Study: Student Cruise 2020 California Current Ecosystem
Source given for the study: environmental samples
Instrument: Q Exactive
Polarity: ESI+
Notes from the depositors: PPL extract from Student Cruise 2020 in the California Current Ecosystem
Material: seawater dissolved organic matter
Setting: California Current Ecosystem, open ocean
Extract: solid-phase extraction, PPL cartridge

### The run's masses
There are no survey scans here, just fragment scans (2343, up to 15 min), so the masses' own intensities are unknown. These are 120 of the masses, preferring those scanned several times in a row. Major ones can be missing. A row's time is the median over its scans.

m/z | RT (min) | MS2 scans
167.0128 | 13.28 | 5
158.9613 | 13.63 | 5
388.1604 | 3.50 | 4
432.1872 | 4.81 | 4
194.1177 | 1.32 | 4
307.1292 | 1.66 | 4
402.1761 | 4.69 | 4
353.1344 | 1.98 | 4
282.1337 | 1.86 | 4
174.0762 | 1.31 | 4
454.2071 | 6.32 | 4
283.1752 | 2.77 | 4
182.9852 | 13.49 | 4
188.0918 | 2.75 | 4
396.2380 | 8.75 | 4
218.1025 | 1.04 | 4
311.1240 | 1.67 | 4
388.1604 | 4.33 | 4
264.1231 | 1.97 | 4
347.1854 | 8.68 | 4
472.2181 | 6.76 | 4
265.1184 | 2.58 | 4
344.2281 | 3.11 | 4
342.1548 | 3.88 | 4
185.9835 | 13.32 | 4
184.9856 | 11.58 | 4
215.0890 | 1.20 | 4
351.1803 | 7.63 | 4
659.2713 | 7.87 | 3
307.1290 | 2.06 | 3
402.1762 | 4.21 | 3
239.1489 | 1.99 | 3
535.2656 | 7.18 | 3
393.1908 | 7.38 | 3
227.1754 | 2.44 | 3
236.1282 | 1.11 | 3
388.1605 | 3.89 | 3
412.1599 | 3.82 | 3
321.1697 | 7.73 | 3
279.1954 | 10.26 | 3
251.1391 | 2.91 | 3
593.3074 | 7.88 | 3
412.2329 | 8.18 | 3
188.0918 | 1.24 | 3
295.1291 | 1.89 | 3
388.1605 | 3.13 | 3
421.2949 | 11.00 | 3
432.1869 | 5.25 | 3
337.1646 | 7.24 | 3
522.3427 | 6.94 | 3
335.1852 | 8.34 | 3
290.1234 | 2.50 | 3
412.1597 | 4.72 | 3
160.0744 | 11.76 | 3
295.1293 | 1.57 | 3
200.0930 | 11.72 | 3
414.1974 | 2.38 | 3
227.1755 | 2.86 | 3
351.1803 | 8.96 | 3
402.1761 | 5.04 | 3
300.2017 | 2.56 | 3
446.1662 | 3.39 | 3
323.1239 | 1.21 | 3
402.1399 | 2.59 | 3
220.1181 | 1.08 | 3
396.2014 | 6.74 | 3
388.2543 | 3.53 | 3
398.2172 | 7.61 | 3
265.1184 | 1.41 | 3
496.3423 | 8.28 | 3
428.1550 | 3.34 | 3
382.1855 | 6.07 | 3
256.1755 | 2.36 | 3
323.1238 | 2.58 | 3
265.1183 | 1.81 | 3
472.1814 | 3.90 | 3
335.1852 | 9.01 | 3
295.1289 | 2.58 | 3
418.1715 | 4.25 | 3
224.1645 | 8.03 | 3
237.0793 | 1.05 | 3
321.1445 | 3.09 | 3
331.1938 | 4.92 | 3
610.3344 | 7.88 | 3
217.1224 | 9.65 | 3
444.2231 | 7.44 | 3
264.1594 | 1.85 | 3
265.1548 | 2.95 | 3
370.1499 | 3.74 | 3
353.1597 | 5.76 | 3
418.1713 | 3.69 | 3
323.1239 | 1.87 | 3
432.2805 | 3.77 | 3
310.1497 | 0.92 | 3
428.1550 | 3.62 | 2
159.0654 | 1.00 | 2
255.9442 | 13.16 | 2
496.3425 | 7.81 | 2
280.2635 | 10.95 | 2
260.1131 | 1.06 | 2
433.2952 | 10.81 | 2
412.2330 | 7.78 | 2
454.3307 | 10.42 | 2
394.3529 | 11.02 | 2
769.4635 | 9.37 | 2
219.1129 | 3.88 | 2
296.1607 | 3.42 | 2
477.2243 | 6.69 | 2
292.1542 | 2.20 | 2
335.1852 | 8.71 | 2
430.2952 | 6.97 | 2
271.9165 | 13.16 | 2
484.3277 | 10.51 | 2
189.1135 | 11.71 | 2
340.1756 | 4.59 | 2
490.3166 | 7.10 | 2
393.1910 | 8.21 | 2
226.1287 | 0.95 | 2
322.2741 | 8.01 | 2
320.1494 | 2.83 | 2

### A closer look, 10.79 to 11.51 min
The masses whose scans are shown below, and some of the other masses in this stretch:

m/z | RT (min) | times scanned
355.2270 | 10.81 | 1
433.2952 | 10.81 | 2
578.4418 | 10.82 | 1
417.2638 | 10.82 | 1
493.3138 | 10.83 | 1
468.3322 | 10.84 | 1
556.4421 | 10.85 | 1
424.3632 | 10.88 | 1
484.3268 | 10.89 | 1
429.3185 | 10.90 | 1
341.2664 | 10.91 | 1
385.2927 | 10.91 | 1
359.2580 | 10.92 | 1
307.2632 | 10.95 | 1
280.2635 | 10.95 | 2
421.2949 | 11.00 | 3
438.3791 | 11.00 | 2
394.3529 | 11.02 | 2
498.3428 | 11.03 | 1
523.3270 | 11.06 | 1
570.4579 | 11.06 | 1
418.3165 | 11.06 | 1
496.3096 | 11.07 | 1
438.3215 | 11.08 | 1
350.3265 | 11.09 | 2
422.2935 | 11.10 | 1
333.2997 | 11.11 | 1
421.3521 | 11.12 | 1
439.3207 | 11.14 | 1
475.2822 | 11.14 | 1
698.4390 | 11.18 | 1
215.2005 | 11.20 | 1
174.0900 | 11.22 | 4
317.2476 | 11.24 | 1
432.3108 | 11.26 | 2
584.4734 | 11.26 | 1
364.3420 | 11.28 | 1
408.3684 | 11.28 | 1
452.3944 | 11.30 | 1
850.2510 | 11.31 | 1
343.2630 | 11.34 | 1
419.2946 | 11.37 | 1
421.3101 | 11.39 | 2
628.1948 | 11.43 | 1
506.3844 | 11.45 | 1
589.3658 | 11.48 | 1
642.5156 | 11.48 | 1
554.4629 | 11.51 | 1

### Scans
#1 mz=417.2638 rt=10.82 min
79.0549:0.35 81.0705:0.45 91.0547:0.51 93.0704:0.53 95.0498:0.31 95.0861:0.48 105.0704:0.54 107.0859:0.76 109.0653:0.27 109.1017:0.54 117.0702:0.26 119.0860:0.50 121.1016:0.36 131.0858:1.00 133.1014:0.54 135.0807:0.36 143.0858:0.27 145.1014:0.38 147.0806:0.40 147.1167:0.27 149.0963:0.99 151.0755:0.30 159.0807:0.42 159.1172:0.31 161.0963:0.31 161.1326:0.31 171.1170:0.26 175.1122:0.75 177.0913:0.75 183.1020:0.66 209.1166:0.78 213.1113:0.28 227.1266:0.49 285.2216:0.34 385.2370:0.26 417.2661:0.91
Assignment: Composition C25H37O5+; not identified further. Confidence 1.00.
Assigned peaks: 79.0549: C6H7+; 81.0705: C6H9+; 91.0547: C7H7+; 93.0704: C7H9+; 95.0498: C6H7O+; 95.0861: C7H11+; 105.0704: C8H9+; 107.0859: C8H11+; 109.0653: C7H9O+; 109.1017: C8H13+; 117.0702: C9H9+; 119.0860: C9H11+; 121.1016: C9H13+; 131.0858: C10H11+; 135.0807: C9H11O+; 143.0858: C11H11+; 147.0806: C10H11O+; 147.1167: C11H15+; 149.0963: C10H13O+; 151.0755: C9H11O2+; 159.0807: C11H11O+; 159.1172: C12H15+; 161.0963: C11H13O+; 161.1326: C12H17+; 171.1170: C13H15+; 175.1122: C12H15O+; 177.0913: C11H13O2+; 183.1020: C10H15O3+; 285.2216: C20H29O+; 417.2661: precursor

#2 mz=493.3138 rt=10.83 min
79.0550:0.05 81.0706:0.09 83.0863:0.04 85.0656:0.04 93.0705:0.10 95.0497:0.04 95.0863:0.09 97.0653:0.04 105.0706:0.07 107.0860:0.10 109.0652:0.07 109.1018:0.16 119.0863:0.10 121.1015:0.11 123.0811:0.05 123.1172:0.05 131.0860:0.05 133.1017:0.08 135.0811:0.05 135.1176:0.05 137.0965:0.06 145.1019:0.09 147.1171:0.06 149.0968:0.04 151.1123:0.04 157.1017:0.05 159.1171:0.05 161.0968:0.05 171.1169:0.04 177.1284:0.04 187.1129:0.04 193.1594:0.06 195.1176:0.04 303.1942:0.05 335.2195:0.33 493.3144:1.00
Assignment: By mass alone: 159.1171 C12H15+, 157.1017 C12H13+, 151.1123 C10H15O+, 149.0968 C10H13O+, 147.1171 C11H15+, 137.0965 C9H13O+, 135.1176 C10H15+, 135.0811 C9H11O+, 131.0860 C10H11+, 123.1172 C9H15+, 123.0811 C8H11O+, 121.1015 C9H13+, 119.0863 C9H11+, 109.1018 C8H13+, 109.0652 C7H9O+, 107.0860 C8H11+, 105.0706 C8H9+, 97.0653 C6H9O+, 95.0863 C7H11+, 95.0497 C6H7O+, 93.0705 C7H9+, 85.0656 C5H9O+, 83.0863 C6H11+, 81.0706 C6H9+, 79.0550 C6H7+.

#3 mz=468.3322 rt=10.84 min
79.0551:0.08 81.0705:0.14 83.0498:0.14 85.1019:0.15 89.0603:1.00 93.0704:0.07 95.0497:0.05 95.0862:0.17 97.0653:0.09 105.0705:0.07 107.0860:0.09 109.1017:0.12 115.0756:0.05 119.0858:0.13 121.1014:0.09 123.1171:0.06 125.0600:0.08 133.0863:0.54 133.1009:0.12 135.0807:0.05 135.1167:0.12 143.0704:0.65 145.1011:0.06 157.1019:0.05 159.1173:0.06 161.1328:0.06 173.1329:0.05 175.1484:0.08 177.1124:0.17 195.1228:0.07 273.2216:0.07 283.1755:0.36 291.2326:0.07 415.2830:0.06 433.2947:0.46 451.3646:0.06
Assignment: Likely formula C26H42O6 ([M+NH4]+, ion C26H46NO6+). Confidence 0.88.
Assigned peaks: 79.0551: C6H7+; 81.0705: C6H9+; 83.0498: C5H7O+; 85.1019: C6H13+; 93.0704: C7H9+; 95.0497: C6H7O+; 95.0862: C7H11+; 97.0653: C6H9O+; 105.0705: C8H9+; 107.0860: C8H11+; 109.1017: C8H13+; 115.0756: C6H11O2+; 119.0858: C9H11+; 121.1014: C9H13+; 123.1171: C9H15+; 125.0600: C7H9O2+; 135.0807: C9H11O+; 135.1167: C10H15+; 143.0704: C7H11O3+; 157.1019: C12H13+; 159.1173: C12H15+; 161.1328: C12H17+; 173.1329: C13H17+; 175.1484: C13H19+; 195.1228: C8H19O5+; 273.2216: C19H29O+; 291.2326: C19H31O2+

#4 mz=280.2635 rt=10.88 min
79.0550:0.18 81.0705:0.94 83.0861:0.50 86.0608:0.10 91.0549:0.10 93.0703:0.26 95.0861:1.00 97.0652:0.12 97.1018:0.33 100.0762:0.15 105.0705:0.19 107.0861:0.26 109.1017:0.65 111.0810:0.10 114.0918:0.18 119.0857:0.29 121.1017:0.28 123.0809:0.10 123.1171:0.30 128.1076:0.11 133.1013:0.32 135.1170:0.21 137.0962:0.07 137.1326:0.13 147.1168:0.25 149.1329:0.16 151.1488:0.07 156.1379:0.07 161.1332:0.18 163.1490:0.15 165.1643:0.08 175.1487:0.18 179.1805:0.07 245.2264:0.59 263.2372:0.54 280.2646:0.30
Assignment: Probably FA 18:2 amide, C18H33NO, as [M+H]+. Confidence 0.79.
Assigned peaks: 79.0550: C6H7+; 81.0705: C6H9+; 83.0861: C6H11+; 86.0608: C4H8NO+; 91.0549: C7H7+; 93.0703: C7H9+; 95.0861: C7H11+; 97.0652: C6H9O+; 97.1018: C7H13+; 100.0762: C5H10NO+; 105.0705: C8H9+; 107.0861: C8H11+; 109.1017: C8H13+; 111.0810: C7H11O+; 114.0918: C6H12NO+; 119.0857: C9H11+; 121.1017: C9H13+; 123.0809: C8H11O+; 123.1171: C9H15+; 128.1076: C7H14NO+; 135.1170: C10H15+; 137.0962: C9H13O+; 137.1326: C10H17+; 147.1168: C11H15+; 149.1329: C11H17+; 151.1488: C11H19+; 163.1490: C12H19+; 165.1643: C12H21+; 179.1805: C13H23+; 263.2372: C18H31O+ (NH3 lost); 280.2646: precursor

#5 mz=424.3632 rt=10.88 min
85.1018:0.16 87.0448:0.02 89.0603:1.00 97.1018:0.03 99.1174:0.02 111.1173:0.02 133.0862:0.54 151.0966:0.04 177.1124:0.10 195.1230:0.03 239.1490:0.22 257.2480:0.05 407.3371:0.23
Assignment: Tentatively Laureth-5, CCCCCCCCCCCCOCCOCCOCCOCCOCCO or a related isomer (C22H46O6, [M+NH4]+). Confidence 0.67. Likely class: Organooxygen compounds.
Assigned peaks: 85.1018: C6H13+; 151.0966: C6H15O4+; 239.1490: C10H23O6+

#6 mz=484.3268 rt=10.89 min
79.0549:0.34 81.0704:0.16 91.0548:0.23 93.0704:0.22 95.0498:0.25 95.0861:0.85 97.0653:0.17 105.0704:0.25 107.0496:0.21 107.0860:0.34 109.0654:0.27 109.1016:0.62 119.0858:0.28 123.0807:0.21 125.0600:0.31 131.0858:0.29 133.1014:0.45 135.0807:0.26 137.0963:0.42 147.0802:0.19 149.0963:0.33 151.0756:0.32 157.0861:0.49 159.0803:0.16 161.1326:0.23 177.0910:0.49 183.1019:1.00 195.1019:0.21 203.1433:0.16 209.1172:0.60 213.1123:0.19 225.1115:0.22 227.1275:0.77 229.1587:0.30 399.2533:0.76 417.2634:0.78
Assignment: Likely formula C26H42O7 ([M+NH4]+, ion C26H46NO7+). Confidence 0.98.
Assigned peaks: 79.0549: C6H7+; 81.0704: C6H9+; 91.0548: C7H7+; 93.0704: C7H9+; 95.0498: C6H7O+; 95.0861: C7H11+; 97.0653: C6H9O+; 105.0704: C8H9+; 107.0496: C7H7O+; 107.0860: C8H11+; 109.0654: C7H9O+; 109.1016: C8H13+; 119.0858: C9H11+; 123.0807: C8H11O+; 125.0600: C7H9O2+; 131.0858: C10H11+; 135.0807: C9H11O+; 137.0963: C9H13O+; 147.0802: C10H11O+; 149.0963: C10H13O+; 151.0756: C9H11O2+; 157.0861: C8H13O3+; 159.0803: C11H11O+; 161.1326: C12H17+; 177.0910: C11H13O2+; 183.1019: C10H15O3+; 195.1019: C11H15O3+; 203.1433: C14H19O+; 209.1172: C12H17O3+; 213.1123: C11H17O4+; 229.1587: C16H21O+

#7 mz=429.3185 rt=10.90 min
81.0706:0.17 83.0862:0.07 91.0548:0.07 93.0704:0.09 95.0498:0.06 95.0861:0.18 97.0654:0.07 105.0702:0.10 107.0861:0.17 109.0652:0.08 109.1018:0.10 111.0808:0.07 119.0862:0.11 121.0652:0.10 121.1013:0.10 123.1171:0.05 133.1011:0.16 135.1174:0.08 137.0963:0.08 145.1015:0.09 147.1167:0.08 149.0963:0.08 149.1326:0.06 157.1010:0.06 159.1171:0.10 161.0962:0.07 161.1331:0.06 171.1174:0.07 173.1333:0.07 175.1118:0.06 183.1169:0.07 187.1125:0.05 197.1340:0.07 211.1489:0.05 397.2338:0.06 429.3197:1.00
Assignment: Comes out with scan 5, and the two masses fit one molecule, C22H46O6, as [M+NH4]+ there and [M+Na]+ here. [M+Na]+ of C22H46O6; probably Laureth-5, CCCCCCCCCCCCOCCOCCOCCOCCOCCO or a near isomer. This ion alone may not settle the call. Confidence 0.74.
Assigned peaks: 81.0706: C6H9+; 83.0862: C6H11+; 91.0548: C7H7+; 93.0704: C7H9+; 95.0498: C6H7O+; 95.0861: C7H11+; 97.0654: C6H9O+; 105.0702: C8H9+; 107.0861: C8H11+; 109.0652: C7H9O+; 109.1018: C8H13+; 111.0808: C7H11O+; 119.0862: C9H11+; 121.0652: C8H9O+; 121.1013: C9H13+; 123.1171: C9H15+; 135.1174: C10H15+; 137.0963: C9H13O+; 147.1167: C11H15+; 149.0963: C10H13O+; 149.1326: C11H17+; 157.1010: C12H13+; 159.1171: C12H15+; 161.0962: C11H13O+; 161.1331: C12H17+; 171.1174: C13H15+; 173.1333: C13H17+; 175.1118: C12H15O+; 429.3197: precursor

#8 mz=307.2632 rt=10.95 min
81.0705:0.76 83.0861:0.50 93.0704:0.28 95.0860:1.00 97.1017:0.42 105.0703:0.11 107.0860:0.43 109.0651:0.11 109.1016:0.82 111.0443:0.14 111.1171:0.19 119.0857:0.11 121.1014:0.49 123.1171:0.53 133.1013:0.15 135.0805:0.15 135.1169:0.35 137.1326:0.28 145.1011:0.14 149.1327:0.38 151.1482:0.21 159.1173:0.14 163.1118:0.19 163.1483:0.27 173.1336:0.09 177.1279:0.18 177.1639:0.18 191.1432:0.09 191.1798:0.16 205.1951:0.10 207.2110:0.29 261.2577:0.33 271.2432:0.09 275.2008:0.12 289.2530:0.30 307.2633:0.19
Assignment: Composition C20H35O2+; not identified further. Confidence 1.00.
Assigned peaks: 81.0705: C6H9+; 83.0861: C6H11+; 93.0704: C7H9+; 95.0860: C7H11+; 97.1017: C7H13+; 105.0703: C8H9+; 107.0860: C8H11+; 109.0651: C7H9O+; 109.1016: C8H13+; 111.0443: C6H7O2+; 111.1171: C8H15+; 119.0857: C9H11+; 121.1014: C9H13+; 123.1171: C9H15+; 135.0805: C9H11O+; 135.1169: C10H15+; 137.1326: C10H17+; 149.1327: C11H17+; 151.1482: C11H19+; 159.1173: C12H15+; 163.1118: C11H15O+; 163.1483: C12H19+; 177.1279: C12H17O+; 177.1639: C13H21+; 191.1432: C13H19O+; 191.1798: C14H23+; 205.1951: C15H25+; 207.2110: C15H27+; 271.2432: C20H31+ (2 H2O lost); 289.2530: C20H33O+ (H2O lost); 307.2633: precursor

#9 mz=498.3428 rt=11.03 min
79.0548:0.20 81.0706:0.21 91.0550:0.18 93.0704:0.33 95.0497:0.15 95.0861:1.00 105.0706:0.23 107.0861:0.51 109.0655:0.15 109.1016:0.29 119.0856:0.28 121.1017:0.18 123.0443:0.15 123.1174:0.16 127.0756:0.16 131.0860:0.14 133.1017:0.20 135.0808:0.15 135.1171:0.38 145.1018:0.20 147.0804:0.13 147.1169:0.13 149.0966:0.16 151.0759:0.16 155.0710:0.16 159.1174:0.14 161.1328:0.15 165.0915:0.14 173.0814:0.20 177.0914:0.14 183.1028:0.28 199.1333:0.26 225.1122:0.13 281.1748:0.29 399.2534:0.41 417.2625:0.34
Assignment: Likely formula C27H44O7 ([M+NH4]+, ion C27H48NO7+). Confidence 0.92.
Assigned peaks: 79.0548: C6H7+; 81.0706: C6H9+; 91.0550: C7H7+; 93.0704: C7H9+; 95.0497: C6H7O+; 95.0861: C7H11+; 105.0706: C8H9+; 107.0861: C8H11+; 109.0655: C7H9O+; 109.1016: C8H13+; 119.0856: C9H11+; 121.1017: C9H13+; 123.0443: C7H7O2+; 123.1174: C9H15+; 127.0756: C7H11O2+; 131.0860: C10H11+; 135.0808: C9H11O+; 135.1171: C10H15+; 147.0804: C10H11O+; 147.1169: C11H15+; 149.0966: C10H13O+; 151.0759: C9H11O2+; 155.0710: C8H11O3+; 159.1174: C12H15+; 161.1328: C12H17+; 165.0915: C10H13O2+; 173.0814: C8H13O4+; 177.0914: C11H13O2+; 183.1028: C10H15O3+; 199.1333: C11H19O3+; 225.1122: C12H17O4+

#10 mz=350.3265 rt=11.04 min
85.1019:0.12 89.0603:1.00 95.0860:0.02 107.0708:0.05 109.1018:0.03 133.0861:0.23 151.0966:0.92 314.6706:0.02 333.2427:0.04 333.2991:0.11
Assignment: Tentatively 2-[2-(2-tridecoxyethoxy)ethoxy]ethanol, CCCCCCCCCCCCCOCCOCCOCCO or a related isomer (C19H40O4, [M+NH4]+). Confidence 0.55.
Assigned peaks: 85.1019: C6H13+; 107.0708: C4H11O3+; 151.0966: C6H15O4+

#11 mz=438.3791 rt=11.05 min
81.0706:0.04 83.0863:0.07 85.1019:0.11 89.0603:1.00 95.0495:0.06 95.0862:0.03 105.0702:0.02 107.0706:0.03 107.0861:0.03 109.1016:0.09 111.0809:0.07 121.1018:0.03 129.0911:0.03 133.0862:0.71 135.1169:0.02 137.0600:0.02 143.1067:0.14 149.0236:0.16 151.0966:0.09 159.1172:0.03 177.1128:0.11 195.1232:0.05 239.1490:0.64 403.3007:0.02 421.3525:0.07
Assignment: Likely formula C23H48O6 ([M+NH4]+, ion C23H52NO6+). Confidence 0.85.
Assigned peaks: 83.0863: C6H11+; 85.1019: C6H13+; 95.0495: C6H7O+; 109.1016: C8H13+; 111.0809: C7H11O+; 143.1067: C8H15O2+; 151.0966: C6H15O4+; 195.1232: C8H19O5+; 239.1490: C10H23O6+
Chance of each structure for C23H48O6 [M+NH4]+: 2-[2-[2-[2-(2-tridecoxyethoxy)ethoxy]ethoxy]ethoxy]ethanol, CCCCCCCCCCCCCOCCOCCOCCOCCOCCO, p=13%; CCCCCCCCCCCC(C)OCCOCCOCCOCCOCCO (in silico), p=8%; CCCCCCCC(CCCCC)OCCOCCOCCOCCOCCO, p=3%; not listed, p=76%

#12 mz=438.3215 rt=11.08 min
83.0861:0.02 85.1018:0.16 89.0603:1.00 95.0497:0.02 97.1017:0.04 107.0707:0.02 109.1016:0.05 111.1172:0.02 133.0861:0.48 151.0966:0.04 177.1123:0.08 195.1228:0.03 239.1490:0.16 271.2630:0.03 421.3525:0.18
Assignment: Composition C25H44NO5+; not identified further. This ion alone may not settle the call. Confidence 0.93.
Assigned peaks: 85.1018: C6H13+; 109.1016: C8H13+; 151.0966: C6H15O4+

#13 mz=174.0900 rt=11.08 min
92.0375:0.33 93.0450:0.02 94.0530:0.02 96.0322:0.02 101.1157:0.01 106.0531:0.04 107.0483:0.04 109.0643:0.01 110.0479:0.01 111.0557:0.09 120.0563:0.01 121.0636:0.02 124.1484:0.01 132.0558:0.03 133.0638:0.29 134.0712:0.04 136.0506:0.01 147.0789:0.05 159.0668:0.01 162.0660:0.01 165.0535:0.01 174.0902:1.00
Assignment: Losses from the precursor: HCN to 147.0789. By mass alone: 132.0558 C7H6N3+.

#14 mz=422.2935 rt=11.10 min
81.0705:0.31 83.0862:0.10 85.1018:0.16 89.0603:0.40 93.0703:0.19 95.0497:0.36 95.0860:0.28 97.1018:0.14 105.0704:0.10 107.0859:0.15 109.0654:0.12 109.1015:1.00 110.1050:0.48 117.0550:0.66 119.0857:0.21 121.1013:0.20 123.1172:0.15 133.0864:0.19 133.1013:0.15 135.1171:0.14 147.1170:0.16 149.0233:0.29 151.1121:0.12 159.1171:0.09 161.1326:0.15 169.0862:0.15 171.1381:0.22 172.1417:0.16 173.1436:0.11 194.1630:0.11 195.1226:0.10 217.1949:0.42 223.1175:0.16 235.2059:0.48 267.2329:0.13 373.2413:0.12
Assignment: Likely formula C21H40O5S ([M+NH4]+, ion C21H44NO5S+). This scan alone may not settle the call. Confidence 0.79.
Assigned peaks: 81.0705: C6H9+; 83.0862: C6H11+; 85.1018: C6H13+; 93.0703: C7H9+; 95.0497: C6H7O+; 95.0860: C7H11+; 97.1018: C7H13+; 105.0704: C8H9+; 107.0859: C8H11+; 109.0654: C7H9O+; 109.1015: C8H13+; 117.0550: C5H9O3+; 119.0857: C9H11+; 121.1013: C9H13+; 123.1172: C9H15+; 135.1171: C10H15+; 147.1170: C11H15+; 151.1121: C10H15O+; 159.1171: C12H15+; 161.1326: C12H17+; 169.0862: C9H13O3+; 171.1381: C10H19O2+; 195.1226: C8H19O5+; 267.2329: C17H31O2+; 373.2413: C20H37O4S+

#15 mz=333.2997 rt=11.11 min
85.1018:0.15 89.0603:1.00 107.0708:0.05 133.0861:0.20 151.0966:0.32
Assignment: Comes out with scan 10, and the two masses fit one molecule, C19H40O4, as [M+NH4]+ there and [M+H]+ here. Tentatively 2-[2-(2-tridecoxyethoxy)ethoxy]ethanol, CCCCCCCCCCCCCOCCOCCOCCO or a related isomer (C19H40O4, [M+H]+). Confidence 0.62.
Assigned peaks: 85.1018: C6H13+; 107.0708: C4H11O3+; 151.0966: C6H15O4+

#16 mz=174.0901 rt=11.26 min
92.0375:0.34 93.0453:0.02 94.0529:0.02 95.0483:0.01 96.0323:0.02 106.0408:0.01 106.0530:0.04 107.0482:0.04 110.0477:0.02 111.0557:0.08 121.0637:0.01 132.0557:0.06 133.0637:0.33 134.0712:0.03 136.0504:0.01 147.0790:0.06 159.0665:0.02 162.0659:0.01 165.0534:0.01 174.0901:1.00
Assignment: Losses from the precursor: HCN to 147.0790. By mass alone: 132.0557 C7H6N3+.

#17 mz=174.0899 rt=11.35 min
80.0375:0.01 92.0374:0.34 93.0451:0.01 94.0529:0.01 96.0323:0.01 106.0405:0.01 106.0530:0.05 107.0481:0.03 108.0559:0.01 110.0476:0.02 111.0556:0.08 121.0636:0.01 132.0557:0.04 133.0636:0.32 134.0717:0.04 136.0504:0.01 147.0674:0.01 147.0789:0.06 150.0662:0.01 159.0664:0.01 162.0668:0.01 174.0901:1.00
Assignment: Losses from the precursor: HCN to 147.0789. By mass alone: 134.0717 C7H8N3+.

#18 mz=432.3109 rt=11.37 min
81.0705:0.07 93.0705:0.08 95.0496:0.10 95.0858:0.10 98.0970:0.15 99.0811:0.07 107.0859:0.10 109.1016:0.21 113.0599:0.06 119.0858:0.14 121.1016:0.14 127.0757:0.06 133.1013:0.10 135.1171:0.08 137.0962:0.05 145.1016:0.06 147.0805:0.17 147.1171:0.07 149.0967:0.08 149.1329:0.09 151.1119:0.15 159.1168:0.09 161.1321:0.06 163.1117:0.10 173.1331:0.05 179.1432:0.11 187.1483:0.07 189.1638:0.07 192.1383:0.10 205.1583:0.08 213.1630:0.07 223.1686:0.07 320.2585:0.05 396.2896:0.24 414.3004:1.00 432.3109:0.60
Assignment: Composition C26H42NO4+; not identified further. Confidence 1.00.
Assigned peaks: 81.0705: C6H9+; 93.0705: C7H9+; 95.0496: C6H7O+; 95.0858: C7H11+; 98.0970: C6H12N+; 99.0811: C6H11O+; 107.0859: C8H11+; 109.1016: C8H13+; 113.0599: C6H9O2+; 119.0858: C9H11+; 121.1016: C9H13+; 127.0757: C7H11O2+; 135.1171: C10H15+; 137.0962: C9H13O+; 147.0805: C10H11O+; 147.1171: C11H15+; 149.0967: C10H13O+; 149.1329: C11H17+; 151.1119: C10H15O+; 159.1168: C12H15+; 163.1117: C11H15O+; 173.1331: C13H17+; 179.1432: C12H19O+; 187.1483: C14H19+; 189.1638: C14H21+; 192.1383: C12H18NO+; 432.3109: precursor

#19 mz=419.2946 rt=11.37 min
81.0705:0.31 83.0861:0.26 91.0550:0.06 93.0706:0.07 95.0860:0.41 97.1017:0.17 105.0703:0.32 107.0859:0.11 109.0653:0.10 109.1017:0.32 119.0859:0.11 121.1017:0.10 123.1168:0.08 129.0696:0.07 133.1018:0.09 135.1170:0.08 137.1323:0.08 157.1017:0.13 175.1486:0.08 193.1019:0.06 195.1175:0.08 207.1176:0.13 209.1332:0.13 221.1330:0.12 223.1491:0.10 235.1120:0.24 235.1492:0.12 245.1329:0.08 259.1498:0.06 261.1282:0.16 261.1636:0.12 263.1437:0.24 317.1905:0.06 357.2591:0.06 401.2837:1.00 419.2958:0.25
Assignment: Composition C29H39O2+; not identified further. Confidence 0.91.
Assigned peaks: 81.0705: C6H9+; 83.0861: C6H11+; 91.0550: C7H7+; 93.0706: C7H9+; 95.0860: C7H11+; 97.1017: C7H13+; 105.0703: C8H9+; 107.0859: C8H11+; 109.0653: C7H9O+; 109.1017: C8H13+; 119.0859: C9H11+; 121.1017: C9H13+; 123.1168: C9H15+; 129.0696: C10H9+; 135.1170: C10H15+; 137.1323: C10H17+; 157.1017: C12H13+; 175.1486: C13H19+; 193.1019: C15H13+; 195.1175: C15H15+; 207.1176: C16H15+; 209.1332: C16H17+; 221.1330: C17H17+; 223.1491: C17H19+; 235.1120: C17H15O+; 235.1492: C18H19+; 245.1329: C19H17+; 259.1498: C20H19+; 261.1282: C19H17O+; 263.1437: C19H19O+; 317.1905: C23H25O+; 357.2591: C27H33+ (C2H6O2 lost); 419.2958: precursor

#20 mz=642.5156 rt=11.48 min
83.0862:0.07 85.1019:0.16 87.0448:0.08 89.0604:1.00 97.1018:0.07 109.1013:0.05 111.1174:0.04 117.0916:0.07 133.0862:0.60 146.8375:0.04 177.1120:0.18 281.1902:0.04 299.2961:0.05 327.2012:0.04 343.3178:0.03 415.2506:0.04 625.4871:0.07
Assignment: Tentatively CCCCCCCCCCCCCCCOCCOCCOCCOCCOCCOCCOCCOCCOCCO or a related isomer (C33H68O10, [M+NH4]+). Confidence 0.51.
Assigned peaks: 83.0862: C6H11+; 85.1019: C6H13+; 87.0448: C4H7O2+; 89.0604: C4H9O2+; 97.1018: C7H13+; 109.1013: C8H13+; 111.1174: C8H15+; 117.0916: C6H13O2+; 177.1120: C8H17O4+; 299.2961: C19H39O2+

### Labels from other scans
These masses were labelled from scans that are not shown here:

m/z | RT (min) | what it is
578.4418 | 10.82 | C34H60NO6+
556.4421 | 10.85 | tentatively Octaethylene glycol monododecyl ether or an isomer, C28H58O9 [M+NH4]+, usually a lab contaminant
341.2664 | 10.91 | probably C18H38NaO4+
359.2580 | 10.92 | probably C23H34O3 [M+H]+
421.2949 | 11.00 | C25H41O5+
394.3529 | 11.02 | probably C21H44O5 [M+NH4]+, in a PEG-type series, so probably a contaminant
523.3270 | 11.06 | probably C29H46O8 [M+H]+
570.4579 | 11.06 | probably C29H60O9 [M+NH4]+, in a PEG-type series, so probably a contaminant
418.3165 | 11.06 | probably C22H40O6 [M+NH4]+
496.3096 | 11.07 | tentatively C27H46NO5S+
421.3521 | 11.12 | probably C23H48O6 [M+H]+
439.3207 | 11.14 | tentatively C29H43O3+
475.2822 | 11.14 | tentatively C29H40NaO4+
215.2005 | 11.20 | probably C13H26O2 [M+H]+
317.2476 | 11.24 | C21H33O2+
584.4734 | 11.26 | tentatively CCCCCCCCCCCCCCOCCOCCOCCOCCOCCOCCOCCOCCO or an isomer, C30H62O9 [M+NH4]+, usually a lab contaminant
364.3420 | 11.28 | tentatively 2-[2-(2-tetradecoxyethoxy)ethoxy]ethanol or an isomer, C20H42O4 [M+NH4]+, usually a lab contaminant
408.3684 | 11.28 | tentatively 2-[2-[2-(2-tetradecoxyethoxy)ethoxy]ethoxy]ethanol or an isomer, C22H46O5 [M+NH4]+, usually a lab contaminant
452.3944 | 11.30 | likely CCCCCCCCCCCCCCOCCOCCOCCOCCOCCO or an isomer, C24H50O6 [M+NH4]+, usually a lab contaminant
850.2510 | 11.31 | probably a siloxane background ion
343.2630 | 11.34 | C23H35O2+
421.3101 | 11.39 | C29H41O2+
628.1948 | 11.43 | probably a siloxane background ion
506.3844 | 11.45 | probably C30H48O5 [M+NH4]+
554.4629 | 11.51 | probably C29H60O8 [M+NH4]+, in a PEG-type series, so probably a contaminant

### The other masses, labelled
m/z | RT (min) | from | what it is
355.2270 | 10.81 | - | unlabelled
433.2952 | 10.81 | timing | probably [M+H-H2O]+ of the molecule that gives 468.3322 (C26H42O6)
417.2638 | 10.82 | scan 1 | C25H37O5+
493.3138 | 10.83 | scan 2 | unlabelled
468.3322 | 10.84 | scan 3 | probably C26H42O6 [M+NH4]+
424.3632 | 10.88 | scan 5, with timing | probably [M+NH4]+ of the molecule that gives 429.3185 (likely Laureth-5 or an isomer), usually a lab contaminant
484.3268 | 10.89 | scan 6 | probably C26H42O7 [M+NH4]+
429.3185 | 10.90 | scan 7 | likely Laureth-5 or an isomer, C22H46O6 [M+Na]+, usually a lab contaminant
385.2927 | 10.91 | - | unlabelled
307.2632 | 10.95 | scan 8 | C20H35O2+
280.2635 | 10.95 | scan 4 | likely FA 18:2 amide, C18H33NO [M+H]+
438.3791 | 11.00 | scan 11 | probably C23H48O6 [M+NH4]+, in a PEG-type series, so probably a contaminant
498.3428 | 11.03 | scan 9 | probably C27H44O7 [M+NH4]+
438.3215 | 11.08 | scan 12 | probably C25H44NO5+
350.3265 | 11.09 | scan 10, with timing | probably [M+NH4]+ of the molecule that gives 333.2997 (tentatively 2-[2-(2-tridecoxyethoxy)ethoxy]ethanol or an isomer), usually a lab contaminant
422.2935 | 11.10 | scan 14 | probably C21H40O5S [M+NH4]+
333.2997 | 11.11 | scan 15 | tentatively 2-[2-(2-tridecoxyethoxy)ethoxy]ethanol or an isomer, C19H40O4 [M+H]+, usually a lab contaminant
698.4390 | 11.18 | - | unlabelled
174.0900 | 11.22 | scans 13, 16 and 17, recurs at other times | unlabelled (perhaps background, or a peak's tail)
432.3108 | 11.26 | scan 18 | C26H42NO4+
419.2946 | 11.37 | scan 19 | C29H39O2+
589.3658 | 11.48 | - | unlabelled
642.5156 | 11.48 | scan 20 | tentatively CCCCCCCCCCCCCCCOCCOCCOCCOCCOCCOCCOCCOCCOCCO or an isomer, C33H68O10 [M+NH4]+, usually a lab contaminant

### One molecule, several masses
- At 10.84 min, 2 masses probably come from one molecule, C26H42O6: 468.3322 [M+NH4]+ and 433.2952 [M+H-H2O]+.
- At 10.90 min, 2 masses probably come from one molecule, likely Laureth-5 or an isomer (C22H46O6), usually a lab contaminant: 429.3185 [M+Na]+ and 424.3632 [M+NH4]+.
- At 11.11 min, 2 masses probably come from one molecule, tentatively 2-[2-(2-tridecoxyethoxy)ethoxy]ethanol or an isomer (C19H40O4), usually a lab contaminant: 333.2997 [M+H]+ and 350.3265 [M+NH4]+.